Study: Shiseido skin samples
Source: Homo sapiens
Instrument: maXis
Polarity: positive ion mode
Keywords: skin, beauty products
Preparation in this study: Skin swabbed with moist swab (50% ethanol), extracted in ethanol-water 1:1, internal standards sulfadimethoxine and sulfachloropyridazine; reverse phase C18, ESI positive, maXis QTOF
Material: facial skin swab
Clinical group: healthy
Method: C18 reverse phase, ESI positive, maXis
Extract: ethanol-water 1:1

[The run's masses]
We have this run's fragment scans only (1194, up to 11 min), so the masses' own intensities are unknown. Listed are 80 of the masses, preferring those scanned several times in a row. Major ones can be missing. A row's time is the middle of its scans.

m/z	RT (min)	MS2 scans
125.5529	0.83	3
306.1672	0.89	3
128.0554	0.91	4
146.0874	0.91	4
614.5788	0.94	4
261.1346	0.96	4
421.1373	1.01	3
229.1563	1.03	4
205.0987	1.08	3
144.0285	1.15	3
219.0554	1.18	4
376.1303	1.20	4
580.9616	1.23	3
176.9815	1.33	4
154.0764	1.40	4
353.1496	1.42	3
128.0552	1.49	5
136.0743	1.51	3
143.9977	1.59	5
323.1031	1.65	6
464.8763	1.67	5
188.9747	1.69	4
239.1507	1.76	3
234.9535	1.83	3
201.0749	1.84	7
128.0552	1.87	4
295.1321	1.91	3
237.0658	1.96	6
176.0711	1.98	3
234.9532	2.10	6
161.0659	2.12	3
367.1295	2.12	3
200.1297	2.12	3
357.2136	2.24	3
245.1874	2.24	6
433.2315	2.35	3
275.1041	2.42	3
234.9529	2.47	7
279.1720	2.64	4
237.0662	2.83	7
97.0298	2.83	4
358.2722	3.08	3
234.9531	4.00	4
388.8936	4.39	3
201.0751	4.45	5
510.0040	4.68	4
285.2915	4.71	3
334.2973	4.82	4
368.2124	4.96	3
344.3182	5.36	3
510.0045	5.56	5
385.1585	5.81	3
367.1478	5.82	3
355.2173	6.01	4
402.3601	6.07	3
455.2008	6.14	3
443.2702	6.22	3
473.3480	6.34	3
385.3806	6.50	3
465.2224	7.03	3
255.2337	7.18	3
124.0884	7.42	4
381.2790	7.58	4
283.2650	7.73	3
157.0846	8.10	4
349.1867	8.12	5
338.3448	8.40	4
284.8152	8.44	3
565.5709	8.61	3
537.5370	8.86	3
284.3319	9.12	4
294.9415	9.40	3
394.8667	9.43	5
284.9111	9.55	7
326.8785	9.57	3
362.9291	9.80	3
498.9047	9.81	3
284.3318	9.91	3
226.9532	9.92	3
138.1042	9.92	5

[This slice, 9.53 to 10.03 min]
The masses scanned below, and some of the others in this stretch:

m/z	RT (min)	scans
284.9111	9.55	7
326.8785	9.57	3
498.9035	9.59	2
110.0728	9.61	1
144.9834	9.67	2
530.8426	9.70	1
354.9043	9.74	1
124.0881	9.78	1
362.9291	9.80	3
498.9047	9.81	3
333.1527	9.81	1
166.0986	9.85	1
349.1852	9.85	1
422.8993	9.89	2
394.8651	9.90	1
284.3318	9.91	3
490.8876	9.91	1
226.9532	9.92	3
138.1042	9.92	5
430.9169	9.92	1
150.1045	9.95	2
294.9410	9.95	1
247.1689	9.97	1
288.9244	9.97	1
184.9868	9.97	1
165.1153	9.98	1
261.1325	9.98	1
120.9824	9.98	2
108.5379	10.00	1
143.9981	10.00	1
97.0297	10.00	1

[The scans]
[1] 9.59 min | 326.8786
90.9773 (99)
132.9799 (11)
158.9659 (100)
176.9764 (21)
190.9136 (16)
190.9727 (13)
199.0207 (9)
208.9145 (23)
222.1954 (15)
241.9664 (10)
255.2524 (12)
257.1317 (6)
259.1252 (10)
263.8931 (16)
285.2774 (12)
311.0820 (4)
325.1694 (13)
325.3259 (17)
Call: Probably not a sample metabolite as such: salt cluster ion, C2H6O6Cl2Na4K+. A better scan would help confirm this.

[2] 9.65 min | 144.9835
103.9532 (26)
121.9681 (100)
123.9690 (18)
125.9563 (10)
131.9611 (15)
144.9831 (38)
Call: Tentative composition C5H2N2NaS+. A better scan would help confirm this. Some main peaks are unassigned, so the spectrum may be mixed.

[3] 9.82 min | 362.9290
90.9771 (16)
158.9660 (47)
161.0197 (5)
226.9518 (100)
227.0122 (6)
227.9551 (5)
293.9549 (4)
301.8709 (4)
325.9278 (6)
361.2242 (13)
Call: Reads as salt cluster ion.

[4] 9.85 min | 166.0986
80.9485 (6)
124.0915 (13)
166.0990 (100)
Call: Tentative composition C8H12N3O+. A better scan would help confirm this.

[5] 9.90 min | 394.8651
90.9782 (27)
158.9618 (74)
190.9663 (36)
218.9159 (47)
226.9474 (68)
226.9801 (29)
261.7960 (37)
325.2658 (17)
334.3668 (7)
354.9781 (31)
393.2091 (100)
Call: Reads as inorganic or metal-containing ion.

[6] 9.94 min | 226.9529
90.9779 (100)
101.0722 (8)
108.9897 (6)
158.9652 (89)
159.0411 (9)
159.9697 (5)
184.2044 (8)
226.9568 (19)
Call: Reads as salt cluster ion.

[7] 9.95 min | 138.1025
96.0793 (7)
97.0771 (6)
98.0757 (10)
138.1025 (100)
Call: The ion is C7H12N3+.
Peak assignments:
  96.0793 = C6H10N+ (CH2N2 lost)
  97.0771 = C5H9N2+ (C2H3N lost)
  138.1025 = C7H12N3+ (precursor)

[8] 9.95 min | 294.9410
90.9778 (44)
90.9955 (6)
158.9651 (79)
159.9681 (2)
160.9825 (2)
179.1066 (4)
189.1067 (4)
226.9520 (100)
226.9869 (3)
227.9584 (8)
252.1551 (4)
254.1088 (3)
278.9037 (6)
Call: Reads as salt cluster ion.

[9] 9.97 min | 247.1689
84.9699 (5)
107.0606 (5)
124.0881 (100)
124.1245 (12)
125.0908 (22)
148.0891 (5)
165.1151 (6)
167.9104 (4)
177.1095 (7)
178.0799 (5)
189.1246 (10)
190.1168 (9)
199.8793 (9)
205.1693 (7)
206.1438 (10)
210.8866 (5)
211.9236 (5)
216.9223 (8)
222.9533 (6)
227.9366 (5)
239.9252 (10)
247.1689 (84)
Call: Tentative composition C16H23O2+.

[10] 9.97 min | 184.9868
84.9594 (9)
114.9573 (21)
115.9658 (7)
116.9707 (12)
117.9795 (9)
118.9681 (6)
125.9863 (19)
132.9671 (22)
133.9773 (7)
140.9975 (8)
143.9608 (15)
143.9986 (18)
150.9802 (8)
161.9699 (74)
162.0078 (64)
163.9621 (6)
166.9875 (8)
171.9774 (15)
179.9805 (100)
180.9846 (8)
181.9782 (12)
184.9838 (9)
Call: Reads as inorganic or metal-containing ion. A better scan would help confirm this.

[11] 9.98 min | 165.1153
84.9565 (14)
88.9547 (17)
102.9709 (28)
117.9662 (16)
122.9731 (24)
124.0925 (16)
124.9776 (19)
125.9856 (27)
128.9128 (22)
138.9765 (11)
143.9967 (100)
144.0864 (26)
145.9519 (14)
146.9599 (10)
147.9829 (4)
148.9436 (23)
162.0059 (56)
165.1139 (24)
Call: Tentative composition C8H13N4+. A better scan would help confirm this. Some main peaks are unassigned, so the spectrum may be mixed.

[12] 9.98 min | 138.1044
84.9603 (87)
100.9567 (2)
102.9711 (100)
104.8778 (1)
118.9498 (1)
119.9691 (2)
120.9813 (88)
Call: C7H12N3+; most likely C7H11N3 as [M+H]+. No structure assigned. Some main peaks are unassigned, so the spectrum may be mixed.

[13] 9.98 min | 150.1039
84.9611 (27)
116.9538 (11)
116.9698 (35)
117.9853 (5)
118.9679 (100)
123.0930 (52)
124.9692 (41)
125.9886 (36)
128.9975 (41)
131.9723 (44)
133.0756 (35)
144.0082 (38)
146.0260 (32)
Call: Tentative composition C8H12N3+. A better scan would help confirm this. Some main peaks are unassigned, so the spectrum may be mixed.

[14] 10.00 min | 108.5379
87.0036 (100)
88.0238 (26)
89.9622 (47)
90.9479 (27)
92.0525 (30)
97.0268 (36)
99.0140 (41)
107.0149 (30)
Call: Reads as inorganic or metal-containing ion. A better scan would help confirm this.

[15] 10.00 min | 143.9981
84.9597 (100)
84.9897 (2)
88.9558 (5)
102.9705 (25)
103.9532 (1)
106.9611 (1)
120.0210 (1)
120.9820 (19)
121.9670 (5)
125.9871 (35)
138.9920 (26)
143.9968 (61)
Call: Reads as inorganic or metal-containing ion.

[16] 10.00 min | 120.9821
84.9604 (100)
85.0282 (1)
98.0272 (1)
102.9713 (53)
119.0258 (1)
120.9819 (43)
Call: Neutral losses: H2O to 102.9713, 2 H2O to 84.9604.

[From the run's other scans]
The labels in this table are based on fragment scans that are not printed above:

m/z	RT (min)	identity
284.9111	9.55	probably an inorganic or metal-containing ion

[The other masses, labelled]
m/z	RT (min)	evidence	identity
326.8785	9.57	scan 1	probably a salt cluster ion
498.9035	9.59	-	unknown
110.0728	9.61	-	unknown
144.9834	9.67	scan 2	tentatively C5H2N2NaS+ (the spectrum may be mixed)
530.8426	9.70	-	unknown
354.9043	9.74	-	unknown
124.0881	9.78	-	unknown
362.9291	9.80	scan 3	probably a salt cluster ion
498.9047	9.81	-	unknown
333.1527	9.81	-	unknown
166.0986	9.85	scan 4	tentatively C8H12N3O+
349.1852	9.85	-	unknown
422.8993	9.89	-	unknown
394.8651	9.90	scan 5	probably an inorganic or metal-containing ion
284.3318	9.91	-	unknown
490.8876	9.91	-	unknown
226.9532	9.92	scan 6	probably a salt cluster ion
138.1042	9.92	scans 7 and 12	probably C7H11N3 [M+H]+ (the spectrum may be mixed)
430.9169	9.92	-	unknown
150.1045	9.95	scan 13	tentatively C8H12N3+ (the spectrum may be mixed)
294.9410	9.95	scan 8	probably a salt cluster ion
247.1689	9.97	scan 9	tentatively C16H23O2+
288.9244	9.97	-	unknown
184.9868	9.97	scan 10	probably an inorganic or metal-containing ion
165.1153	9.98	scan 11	tentatively C8H13N4+ (the spectrum may be mixed)
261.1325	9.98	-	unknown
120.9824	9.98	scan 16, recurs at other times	unknown (perhaps background, or a peak's tail)
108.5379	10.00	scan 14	probably an inorganic or metal-containing ion
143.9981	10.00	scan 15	probably an inorganic or metal-containing ion
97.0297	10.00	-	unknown